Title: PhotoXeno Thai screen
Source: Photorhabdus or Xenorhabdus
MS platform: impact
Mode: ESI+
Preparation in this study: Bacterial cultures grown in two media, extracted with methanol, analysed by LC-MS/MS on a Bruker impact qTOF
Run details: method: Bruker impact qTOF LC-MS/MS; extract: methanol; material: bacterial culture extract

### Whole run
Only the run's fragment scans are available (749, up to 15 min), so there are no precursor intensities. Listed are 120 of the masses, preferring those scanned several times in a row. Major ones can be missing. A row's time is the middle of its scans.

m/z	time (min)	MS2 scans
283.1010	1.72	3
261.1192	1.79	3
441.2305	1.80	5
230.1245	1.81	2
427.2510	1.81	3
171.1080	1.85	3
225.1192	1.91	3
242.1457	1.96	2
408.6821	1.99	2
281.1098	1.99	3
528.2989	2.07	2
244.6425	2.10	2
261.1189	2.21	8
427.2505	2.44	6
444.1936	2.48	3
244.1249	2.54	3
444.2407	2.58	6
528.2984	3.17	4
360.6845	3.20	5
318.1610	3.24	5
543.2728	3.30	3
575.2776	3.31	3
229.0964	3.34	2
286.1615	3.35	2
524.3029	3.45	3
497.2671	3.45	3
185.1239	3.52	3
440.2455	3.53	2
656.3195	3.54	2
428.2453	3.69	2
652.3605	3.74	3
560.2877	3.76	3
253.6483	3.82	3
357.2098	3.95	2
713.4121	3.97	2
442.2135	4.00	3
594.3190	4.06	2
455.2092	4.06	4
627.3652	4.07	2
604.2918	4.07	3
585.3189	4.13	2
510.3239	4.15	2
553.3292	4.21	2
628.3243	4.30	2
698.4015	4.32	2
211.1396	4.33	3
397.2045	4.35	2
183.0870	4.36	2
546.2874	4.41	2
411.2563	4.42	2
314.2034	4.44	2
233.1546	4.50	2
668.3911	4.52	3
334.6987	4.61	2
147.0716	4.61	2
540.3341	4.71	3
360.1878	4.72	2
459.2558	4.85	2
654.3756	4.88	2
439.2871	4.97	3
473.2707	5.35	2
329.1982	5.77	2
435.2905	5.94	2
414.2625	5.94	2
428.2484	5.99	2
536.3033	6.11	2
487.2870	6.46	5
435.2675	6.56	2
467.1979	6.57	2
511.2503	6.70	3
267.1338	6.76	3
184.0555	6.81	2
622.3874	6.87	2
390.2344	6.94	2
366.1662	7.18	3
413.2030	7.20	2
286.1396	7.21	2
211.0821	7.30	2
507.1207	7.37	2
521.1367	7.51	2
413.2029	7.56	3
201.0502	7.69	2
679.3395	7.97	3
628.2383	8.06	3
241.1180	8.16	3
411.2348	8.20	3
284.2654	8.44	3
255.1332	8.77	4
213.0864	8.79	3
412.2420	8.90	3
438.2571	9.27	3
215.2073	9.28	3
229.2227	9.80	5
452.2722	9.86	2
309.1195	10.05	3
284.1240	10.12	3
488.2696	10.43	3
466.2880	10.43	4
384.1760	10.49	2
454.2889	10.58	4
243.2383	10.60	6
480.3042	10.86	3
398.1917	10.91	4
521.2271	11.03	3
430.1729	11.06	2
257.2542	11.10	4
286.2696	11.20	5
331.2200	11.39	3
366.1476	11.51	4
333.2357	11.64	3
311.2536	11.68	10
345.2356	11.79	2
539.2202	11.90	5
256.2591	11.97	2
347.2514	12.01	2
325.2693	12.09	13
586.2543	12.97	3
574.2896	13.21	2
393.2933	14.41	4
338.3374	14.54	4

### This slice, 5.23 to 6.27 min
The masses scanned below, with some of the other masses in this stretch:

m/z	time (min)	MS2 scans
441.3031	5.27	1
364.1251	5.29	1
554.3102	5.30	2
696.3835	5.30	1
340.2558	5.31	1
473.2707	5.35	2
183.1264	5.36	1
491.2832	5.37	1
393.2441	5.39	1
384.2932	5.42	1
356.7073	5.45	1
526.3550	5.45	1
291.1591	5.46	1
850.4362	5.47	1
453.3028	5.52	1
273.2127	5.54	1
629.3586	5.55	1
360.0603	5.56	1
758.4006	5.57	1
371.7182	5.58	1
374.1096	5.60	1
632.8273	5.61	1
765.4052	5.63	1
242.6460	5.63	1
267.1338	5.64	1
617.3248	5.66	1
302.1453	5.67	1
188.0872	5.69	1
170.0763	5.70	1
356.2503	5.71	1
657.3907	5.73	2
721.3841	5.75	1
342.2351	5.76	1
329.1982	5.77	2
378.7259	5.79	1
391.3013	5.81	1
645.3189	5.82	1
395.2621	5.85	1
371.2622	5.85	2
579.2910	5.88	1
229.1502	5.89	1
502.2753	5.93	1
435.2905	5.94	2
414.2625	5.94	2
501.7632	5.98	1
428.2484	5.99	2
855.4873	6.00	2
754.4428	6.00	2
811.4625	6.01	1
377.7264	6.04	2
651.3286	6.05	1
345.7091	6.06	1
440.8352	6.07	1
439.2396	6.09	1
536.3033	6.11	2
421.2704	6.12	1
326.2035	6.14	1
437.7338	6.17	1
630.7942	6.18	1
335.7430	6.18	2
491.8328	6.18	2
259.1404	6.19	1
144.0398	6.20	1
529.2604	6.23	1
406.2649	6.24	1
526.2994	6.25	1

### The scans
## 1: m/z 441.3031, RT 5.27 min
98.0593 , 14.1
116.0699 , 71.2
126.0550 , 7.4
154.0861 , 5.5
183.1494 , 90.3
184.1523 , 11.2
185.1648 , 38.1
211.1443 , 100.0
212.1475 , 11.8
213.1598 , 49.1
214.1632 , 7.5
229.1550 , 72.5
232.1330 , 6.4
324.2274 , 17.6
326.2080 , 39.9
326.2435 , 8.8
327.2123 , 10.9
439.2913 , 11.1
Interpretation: Ion C22H41N4O5+, likely [M+H]+ of C22H40N4O5; structure open.
Assigned peaks:
  m/z 98.0593 C5H8NO+
  m/z 116.0699 C5H10NO2+
  m/z 126.0550 C6H8NO2+
  m/z 154.0861 C8H12NO2+
  m/z 183.1494 C10H19N2O+
  m/z 185.1648 C10H21N2O+
  m/z 211.1443 C11H19N2O2+
  m/z 213.1598 C11H21N2O2+
  m/z 232.1330 C14H18NO2+
  m/z 324.2274 C17H30N3O3+
  m/z 326.2435 C17H32N3O3+

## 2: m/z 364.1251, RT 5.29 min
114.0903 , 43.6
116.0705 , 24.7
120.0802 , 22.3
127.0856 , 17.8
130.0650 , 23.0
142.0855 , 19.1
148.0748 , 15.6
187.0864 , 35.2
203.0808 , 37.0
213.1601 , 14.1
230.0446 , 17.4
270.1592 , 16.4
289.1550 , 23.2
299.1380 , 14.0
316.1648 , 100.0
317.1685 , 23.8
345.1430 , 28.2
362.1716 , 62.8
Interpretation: By mass alone: 116.0705 C5H10NO2+.

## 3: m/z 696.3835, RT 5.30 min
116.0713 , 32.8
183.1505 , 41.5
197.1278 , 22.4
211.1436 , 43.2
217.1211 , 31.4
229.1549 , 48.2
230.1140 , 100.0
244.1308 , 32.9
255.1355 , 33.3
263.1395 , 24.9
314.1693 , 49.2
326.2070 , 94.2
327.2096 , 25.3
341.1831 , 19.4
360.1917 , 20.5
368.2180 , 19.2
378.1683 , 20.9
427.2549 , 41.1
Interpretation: By mass alone: 116.0713 C5H10NO2+.

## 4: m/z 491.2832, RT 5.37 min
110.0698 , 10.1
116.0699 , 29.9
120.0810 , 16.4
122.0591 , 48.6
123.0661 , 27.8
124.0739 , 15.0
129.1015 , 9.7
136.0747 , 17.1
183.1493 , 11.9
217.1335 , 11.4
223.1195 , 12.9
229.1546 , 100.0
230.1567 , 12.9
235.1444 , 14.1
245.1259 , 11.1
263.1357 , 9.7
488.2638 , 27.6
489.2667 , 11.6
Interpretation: Ion C25H39N4O6+, likely [M+H]+ of C25H38N4O6; structure open. This scan alone may not settle the call.
Ranked candidates for C25H38N4O6 [M+H]+:
  42% tyrosyl-l-valyl-l-prolyl-l-leucine, CC(C)CC(NC(=O)C1CCCN1C(=O)C(NC(=O)C(N)Cc1ccc(O)cc1)C(C)C)C(=O)O
  8% CCC(C)C(NC(=O)C1CCCN1C(=O)C(NC(=O)C(N)Cc1ccc(O)cc1)C(C)C)C(=O)O (in silico)
  50% none of these
Assigned peaks:
  m/z 110.0698 C5H8N3+
  m/z 116.0699 C5H10NO2+
  m/z 122.0591 C7H8NO+
  m/z 124.0739 C7H10NO+
  m/z 129.1015 C6H13N2O+
  m/z 136.0747 C8H10NO+
  m/z 183.1493 C10H19N2O+
  m/z 217.1335 C13H17N2O+
  m/z 229.1546 C11H21N2O3+

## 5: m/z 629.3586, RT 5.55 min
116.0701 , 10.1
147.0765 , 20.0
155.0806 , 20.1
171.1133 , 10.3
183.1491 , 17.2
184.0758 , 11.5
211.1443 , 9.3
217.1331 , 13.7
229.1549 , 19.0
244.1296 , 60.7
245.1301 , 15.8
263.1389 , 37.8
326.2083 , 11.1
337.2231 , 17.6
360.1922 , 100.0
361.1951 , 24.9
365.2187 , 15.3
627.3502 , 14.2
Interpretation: Ion C32H49N6O7+, likely [M+H]+ of C32H48N6O7; structure open.
Assigned peaks:
  m/z 116.0701 C5H10NO2+
  m/z 147.0765 C5H11N2O3+
  m/z 155.0806 C7H11N2O2+
  m/z 171.1133 C8H15N2O2+
  m/z 183.1491 C10H19N2O+
  m/z 184.0758 C12H10NO+
  m/z 211.1443 C11H19N2O2+
  m/z 217.1331 C13H17N2O+

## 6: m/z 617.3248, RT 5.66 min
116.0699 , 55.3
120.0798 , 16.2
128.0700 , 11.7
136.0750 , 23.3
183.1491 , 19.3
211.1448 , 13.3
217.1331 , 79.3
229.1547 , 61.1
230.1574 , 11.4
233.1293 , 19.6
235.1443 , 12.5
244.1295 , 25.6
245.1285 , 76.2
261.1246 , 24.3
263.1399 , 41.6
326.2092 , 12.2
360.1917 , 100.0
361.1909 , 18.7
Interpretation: Ion C30H45N6O8+, likely [M+H]+ of C30H44N6O8; structure open.
Assigned peaks:
  m/z 116.0699 C5H10NO2+
  m/z 128.0700 C6H10NO2+
  m/z 136.0750 C8H10NO+
  m/z 183.1491 C10H19N2O+
  m/z 217.1331 C13H17N2O+

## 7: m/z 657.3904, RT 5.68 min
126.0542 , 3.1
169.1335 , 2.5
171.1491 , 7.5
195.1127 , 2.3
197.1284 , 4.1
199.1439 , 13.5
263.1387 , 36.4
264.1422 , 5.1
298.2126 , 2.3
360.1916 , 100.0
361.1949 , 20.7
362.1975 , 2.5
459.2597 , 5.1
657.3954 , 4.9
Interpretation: Likely CC(C)C(N)C(=O)NC(C(=O)NC(C(=O)N1CCCC1C(=O)N1CCCC1C(=O)NC(Cc1ccccc1)C(=O)O)C(C)C)C(C)C or a close isomer (C34H52N6O7, [M+H]+).
Assigned peaks:
  m/z 171.1491 C9H19N2O+
  m/z 197.1284 C10H17N2O2+
  m/z 199.1439 C10H19N2O2+
  m/z 459.2597 C24H35N4O5+
  m/z 657.3954 precursor

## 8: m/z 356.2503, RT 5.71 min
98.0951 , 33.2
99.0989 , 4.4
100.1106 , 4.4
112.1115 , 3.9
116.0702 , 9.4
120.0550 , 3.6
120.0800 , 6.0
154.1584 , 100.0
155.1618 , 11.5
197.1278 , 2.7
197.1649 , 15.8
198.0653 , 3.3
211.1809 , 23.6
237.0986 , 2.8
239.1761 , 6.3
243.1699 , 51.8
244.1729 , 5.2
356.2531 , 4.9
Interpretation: Ion C18H34N3O4+, likely [M+H]+ of C18H33N3O4; structure open. This scan alone may not settle the call.
Assigned peaks:
  m/z 98.0951 C6H12N+
  m/z 100.1106 C6H14N+
  m/z 116.0702 C5H10NO2+
  m/z 154.1584 C10H20N+
  m/z 197.1649 C11H21N2O+
  m/z 211.1809 C12H23N2O+
  m/z 239.1761 C13H23N2O2+
  m/z 243.1699 C12H23N2O3+
  m/z 356.2531 precursor

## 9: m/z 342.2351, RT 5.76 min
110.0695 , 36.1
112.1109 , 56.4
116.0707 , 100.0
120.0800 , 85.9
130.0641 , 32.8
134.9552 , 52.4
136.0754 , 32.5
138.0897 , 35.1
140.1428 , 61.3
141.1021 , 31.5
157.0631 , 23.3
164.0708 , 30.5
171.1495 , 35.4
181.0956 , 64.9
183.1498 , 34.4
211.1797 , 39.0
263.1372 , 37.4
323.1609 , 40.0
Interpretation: By mass alone: 140.1428 C9H18N+, 116.0707 C5H10NO2+, 112.1109 C7H14N+. Ranked ion formulas (unconfirmed): C17H32N3O4+ 0.20.

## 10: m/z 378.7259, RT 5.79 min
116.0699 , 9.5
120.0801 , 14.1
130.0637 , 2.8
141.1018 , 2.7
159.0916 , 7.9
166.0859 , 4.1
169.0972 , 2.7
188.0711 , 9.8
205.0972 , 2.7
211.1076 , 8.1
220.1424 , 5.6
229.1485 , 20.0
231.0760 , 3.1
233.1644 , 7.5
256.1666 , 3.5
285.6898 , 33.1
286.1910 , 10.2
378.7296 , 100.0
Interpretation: By mass alone: 116.0699 C5H10NO2+.

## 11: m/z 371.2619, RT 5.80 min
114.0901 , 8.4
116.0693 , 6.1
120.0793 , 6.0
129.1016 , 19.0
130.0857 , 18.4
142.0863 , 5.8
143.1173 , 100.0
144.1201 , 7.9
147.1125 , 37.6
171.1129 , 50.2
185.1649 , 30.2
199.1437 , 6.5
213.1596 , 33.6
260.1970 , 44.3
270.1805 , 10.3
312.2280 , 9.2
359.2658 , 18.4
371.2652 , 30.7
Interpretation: By mass alone: 116.0693 C5H10NO2+. Ranked ion formulas (unconfirmed): C18H35N4O4+ 0.11.

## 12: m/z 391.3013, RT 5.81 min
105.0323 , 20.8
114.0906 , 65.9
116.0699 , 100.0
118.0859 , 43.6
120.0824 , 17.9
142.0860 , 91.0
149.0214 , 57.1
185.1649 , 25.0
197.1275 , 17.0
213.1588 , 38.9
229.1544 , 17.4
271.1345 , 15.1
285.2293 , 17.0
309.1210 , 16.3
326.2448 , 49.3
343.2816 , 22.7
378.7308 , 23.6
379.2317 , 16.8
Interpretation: By mass alone: 118.0859 C5H12NO2+, 116.0699 C5H10NO2+.

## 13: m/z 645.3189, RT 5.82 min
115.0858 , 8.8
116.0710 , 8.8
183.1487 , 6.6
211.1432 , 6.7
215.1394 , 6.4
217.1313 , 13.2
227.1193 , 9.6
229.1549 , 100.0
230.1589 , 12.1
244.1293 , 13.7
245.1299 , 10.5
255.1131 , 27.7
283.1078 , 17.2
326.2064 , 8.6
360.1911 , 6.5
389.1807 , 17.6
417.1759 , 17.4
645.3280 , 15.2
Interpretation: By mass alone: 116.0710 C5H10NO2+, 115.0858 C5H11N2O+.

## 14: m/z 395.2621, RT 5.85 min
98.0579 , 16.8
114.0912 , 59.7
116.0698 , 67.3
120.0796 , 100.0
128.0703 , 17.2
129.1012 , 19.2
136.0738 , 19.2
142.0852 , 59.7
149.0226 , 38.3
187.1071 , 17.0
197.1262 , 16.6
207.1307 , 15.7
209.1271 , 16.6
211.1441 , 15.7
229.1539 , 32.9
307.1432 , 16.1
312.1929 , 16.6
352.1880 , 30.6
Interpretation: By mass alone: 116.0698 C5H10NO2+.

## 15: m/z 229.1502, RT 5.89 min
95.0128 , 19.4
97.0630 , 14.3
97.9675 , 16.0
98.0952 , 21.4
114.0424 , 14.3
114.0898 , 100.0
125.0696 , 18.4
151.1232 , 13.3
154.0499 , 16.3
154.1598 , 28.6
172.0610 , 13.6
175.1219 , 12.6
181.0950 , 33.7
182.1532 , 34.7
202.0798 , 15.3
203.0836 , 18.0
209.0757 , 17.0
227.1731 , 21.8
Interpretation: By mass alone: 154.1598 C10H20N+, 151.1232 C9H15N2+.

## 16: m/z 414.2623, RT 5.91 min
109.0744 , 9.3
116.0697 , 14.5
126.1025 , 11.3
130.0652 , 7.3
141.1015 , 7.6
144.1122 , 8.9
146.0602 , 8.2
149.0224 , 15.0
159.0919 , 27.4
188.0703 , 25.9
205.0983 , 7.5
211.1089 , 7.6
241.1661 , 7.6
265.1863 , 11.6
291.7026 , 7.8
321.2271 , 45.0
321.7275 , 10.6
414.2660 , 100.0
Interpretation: By mass alone: 116.0697 C5H10NO2+.

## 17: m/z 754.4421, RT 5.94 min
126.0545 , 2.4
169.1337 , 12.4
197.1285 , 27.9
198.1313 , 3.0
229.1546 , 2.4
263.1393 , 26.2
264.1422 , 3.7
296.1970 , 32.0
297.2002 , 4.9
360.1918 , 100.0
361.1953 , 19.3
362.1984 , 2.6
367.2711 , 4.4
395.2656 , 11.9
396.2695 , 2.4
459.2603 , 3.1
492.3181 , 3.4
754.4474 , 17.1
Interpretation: Ion C39H60N7O8+, likely [M+H]+ of C39H59N7O8; structure open. Likely class: Polypeptides.
Ranked candidates for C39H59N7O8 [M+H]+:
  12% CC(C)C(N)C(=O)N1CCCC1C(=O)NC(C(=O)NC(C(=O)N1CCCC1C(=O)N1CCCC1C(=O)NC(Cc1ccccc1)C(=O)O)C(C)C)C(C)C (in silico)
  88% none of these
Assigned peaks:
  m/z 169.1337 C9H17N2O+
  m/z 197.1285 C10H17N2O2+
  m/z 754.4474 precursor

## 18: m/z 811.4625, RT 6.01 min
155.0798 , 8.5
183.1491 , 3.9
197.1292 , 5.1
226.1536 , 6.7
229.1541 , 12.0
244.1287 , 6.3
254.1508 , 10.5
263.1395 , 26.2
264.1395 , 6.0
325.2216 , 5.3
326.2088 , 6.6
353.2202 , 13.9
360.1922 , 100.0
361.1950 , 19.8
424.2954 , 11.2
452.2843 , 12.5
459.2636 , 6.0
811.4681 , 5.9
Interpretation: Ion formula probably C41H63N8O9+.
Assigned peaks:
  m/z 226.1536 C11H20N3O2+
  m/z 229.1541 C11H21N2O3+
  m/z 811.4681 precursor

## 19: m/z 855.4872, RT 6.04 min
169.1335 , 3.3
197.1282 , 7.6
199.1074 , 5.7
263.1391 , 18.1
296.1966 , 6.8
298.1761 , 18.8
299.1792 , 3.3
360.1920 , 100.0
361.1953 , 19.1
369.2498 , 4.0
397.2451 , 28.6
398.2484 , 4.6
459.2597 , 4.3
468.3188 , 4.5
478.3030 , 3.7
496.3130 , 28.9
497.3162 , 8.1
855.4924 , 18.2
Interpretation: Tentatively CC(C)C(NC(=O)C(NC(=O)C1CCCN1C(=O)C(N)C(C)O)C(C)C)C(=O)NC(C(=O)N1CCCC1C(=O)N1CCCC1C(=O)NC(Cc1ccccc1)C(=O)O)C(C)C or a related isomer (C43H66N8O10, [M+H]+). Likely class: Polypeptides.
Assigned peaks:
  m/z 197.1282 C10H17N2O2+
  m/z 199.1074 C9H15N2O3+
  m/z 855.4924 precursor

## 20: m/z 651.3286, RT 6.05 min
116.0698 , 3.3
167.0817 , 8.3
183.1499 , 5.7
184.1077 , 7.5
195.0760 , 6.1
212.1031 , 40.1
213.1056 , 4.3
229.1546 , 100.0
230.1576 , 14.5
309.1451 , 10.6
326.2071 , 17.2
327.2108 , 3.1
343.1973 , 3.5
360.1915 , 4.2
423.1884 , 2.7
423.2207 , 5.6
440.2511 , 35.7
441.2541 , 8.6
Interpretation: Ion C30H47N6O10+, likely [M+H]+ of C30H46N6O10; structure open. This scan alone may not settle the call.
Assigned peaks:
  m/z 167.0817 C8H11N2O2+
  m/z 183.1499 C10H19N2O+
  m/z 184.1077 C8H14N3O2+
  m/z 195.0760 C9H11N2O3+

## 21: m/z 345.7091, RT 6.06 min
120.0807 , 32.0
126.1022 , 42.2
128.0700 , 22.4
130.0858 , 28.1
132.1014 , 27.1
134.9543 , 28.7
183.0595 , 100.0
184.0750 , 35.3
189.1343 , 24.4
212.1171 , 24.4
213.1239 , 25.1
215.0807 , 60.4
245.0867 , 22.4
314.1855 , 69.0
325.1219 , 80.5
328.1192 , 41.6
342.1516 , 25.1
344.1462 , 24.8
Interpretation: Unknown.

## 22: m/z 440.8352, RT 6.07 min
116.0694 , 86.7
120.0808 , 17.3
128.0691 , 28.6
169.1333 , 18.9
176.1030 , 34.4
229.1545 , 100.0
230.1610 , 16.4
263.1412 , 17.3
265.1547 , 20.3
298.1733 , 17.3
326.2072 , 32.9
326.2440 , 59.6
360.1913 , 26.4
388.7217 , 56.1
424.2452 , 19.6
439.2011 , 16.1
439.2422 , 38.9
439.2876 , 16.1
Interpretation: By mass alone: 116.0694 C5H10NO2+.

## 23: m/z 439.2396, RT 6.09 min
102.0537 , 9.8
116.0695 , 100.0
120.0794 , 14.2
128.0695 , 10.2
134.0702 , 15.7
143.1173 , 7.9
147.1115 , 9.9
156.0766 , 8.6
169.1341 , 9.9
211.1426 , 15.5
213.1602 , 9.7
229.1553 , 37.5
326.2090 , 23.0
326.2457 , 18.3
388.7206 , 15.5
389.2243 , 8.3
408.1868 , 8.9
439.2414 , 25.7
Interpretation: By mass alone: 116.0695 C5H10NO2+, 102.0537 C4H8NO2+.

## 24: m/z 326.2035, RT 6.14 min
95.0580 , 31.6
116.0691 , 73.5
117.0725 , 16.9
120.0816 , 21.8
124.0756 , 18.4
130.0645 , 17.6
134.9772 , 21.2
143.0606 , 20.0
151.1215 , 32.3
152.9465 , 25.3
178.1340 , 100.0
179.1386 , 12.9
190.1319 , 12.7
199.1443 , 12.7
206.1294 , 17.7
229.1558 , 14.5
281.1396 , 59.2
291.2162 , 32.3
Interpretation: Ion formula probably C16H28N3O4+. This scan alone may not settle the call.
Assigned peaks:
  m/z 95.0580 C5H7N2+
  m/z 116.0691 C5H10NO2+
  m/z 124.0756 C7H10NO+
  m/z 130.0645 C9H8N+
  m/z 143.0606 C9H7N2+
  m/z 151.1215 C9H15N2+
  m/z 178.1340 C10H16N3+
  m/z 190.1319 C11H16N3+
  m/z 199.1443 C10H19N2O2+

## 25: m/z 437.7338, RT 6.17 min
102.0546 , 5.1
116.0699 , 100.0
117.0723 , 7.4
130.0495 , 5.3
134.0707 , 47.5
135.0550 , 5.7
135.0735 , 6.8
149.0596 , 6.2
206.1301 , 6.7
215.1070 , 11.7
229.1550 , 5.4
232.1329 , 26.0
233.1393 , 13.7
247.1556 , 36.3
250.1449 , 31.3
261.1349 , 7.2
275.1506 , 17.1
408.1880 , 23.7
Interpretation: By mass alone: 116.0699 C5H10NO2+, 102.0546 C4H8NO2+.

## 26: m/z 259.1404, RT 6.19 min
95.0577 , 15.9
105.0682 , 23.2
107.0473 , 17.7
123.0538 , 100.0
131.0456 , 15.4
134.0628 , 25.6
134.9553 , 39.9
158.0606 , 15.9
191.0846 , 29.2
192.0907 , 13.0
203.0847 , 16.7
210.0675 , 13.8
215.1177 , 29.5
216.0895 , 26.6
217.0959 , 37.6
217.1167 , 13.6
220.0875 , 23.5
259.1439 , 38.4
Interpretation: Likely lumizinone A, CC(C)Cc1ncc(Cc2ccc(O)cc2)[nH]c1=O (C15H18N2O2, [M+H]+). This scan alone may not settle the call.
Ranked candidates for C15H18N2O2 [M+H]+:
  75% lumizinone A, CC(C)Cc1ncc(Cc2ccc(O)cc2)[nH]c1=O
  25% none of these
Assigned peaks:
  m/z 105.0682 C8H9+
  m/z 107.0473 C7H7O+ hydroxybenzyl
  m/z 123.0538 C6H7N2O+
  m/z 158.0606 C10H8NO+
  m/z 215.1177 C13H15N2O+
  m/z 217.0959 C12H13N2O2+
  m/z 259.1439 precursor

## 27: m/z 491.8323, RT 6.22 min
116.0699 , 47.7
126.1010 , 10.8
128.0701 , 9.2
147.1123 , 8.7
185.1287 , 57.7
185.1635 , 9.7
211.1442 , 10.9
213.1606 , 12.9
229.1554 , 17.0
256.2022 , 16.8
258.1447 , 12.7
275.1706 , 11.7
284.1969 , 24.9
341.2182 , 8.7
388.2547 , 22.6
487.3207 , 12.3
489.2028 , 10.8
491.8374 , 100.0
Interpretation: By mass alone: 116.0699 C5H10NO2+.

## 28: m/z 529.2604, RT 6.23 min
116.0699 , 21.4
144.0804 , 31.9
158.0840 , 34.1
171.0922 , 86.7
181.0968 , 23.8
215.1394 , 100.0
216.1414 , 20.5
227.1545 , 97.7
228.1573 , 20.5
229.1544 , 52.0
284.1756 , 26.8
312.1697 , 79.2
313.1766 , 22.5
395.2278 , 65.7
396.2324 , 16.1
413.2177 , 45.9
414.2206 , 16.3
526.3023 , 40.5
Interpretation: Ion formula probably C27H37N4O7+. Another ion of the same compound would help confirm this.
Assigned peaks:
  m/z 116.0699 C5H10NO2+
  m/z 144.0804 C10H10N+
  m/z 171.0922 C11H11N2+
  m/z 181.0968 C9H13N2O2+
  m/z 227.1545 C15H19N2+
  m/z 229.1544 C11H21N2O3+
  m/z 284.1756 C17H22N3O+
  m/z 312.1697 C18H22N3O2+
  m/z 413.2177 C22H29N4O4+

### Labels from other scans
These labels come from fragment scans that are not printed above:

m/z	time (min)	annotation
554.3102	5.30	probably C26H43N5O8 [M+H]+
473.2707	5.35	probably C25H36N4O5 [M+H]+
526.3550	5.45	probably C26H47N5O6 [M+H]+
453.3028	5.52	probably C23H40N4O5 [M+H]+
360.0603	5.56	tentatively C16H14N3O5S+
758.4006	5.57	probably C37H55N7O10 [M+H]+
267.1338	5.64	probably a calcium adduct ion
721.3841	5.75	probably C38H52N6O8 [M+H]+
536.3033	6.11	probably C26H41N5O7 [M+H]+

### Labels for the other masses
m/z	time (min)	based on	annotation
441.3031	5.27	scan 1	probably C22H40N4O5 [M+H]+
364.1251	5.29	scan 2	not assigned
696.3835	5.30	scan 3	not assigned
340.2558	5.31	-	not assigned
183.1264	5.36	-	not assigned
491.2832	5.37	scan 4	probably C25H38N4O6 [M+H]+
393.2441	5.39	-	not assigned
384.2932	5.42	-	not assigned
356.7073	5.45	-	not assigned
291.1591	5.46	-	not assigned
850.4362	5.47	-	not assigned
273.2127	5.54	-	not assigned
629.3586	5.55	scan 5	probably C32H48N6O7 [M+H]+
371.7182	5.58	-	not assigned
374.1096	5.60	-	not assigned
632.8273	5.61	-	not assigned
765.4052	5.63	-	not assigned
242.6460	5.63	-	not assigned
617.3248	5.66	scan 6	probably C30H44N6O8 [M+H]+
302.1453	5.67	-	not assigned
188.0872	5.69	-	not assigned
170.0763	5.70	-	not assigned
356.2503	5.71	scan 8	probably C18H33N3O4 [M+H]+
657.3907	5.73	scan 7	likely CC(C)C(N)C(=O)NC(C(=O)NC(C(=O)N1CCCC1C(=O)N1CCCC1C(=O)NC(Cc1ccccc1)C(=O)O)C(C)C)C(C)C or an isomer, C34H52N6O7 [M+H]+
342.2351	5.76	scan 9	not assigned
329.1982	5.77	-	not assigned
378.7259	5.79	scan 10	not assigned
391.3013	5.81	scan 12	not assigned
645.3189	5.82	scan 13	not assigned
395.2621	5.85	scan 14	not assigned
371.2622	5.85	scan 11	not assigned
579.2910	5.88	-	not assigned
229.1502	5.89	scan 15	not assigned
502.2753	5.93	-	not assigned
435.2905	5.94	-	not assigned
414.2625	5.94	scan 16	not assigned
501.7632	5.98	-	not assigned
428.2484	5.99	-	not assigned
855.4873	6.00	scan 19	tentatively CC(C)C(NC(=O)C(NC(=O)C1CCCN1C(=O)C(N)C(C)O)C(C)C)C(=O)NC(C(=O)N1CCCC1C(=O)N1CCCC1C(=O)NC(Cc1ccccc1)C(=O)O)C(C)C or an isomer, C43H66N8O10 [M+H]+
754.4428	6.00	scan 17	probably C39H59N7O8 [M+H]+
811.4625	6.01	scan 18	tentatively C41H63N8O9+
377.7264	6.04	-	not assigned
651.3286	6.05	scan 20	probably C30H46N6O10 [M+H]+
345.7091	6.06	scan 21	not assigned
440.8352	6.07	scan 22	not assigned
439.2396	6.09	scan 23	not assigned
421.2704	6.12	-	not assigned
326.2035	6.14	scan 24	tentatively C16H28N3O4+
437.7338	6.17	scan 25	not assigned
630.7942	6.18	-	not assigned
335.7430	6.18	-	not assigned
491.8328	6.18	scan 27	not assigned
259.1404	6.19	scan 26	likely lumizinone A, C15H18N2O2 [M+H]+
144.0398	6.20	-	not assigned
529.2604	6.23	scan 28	tentatively C27H37N4O7+
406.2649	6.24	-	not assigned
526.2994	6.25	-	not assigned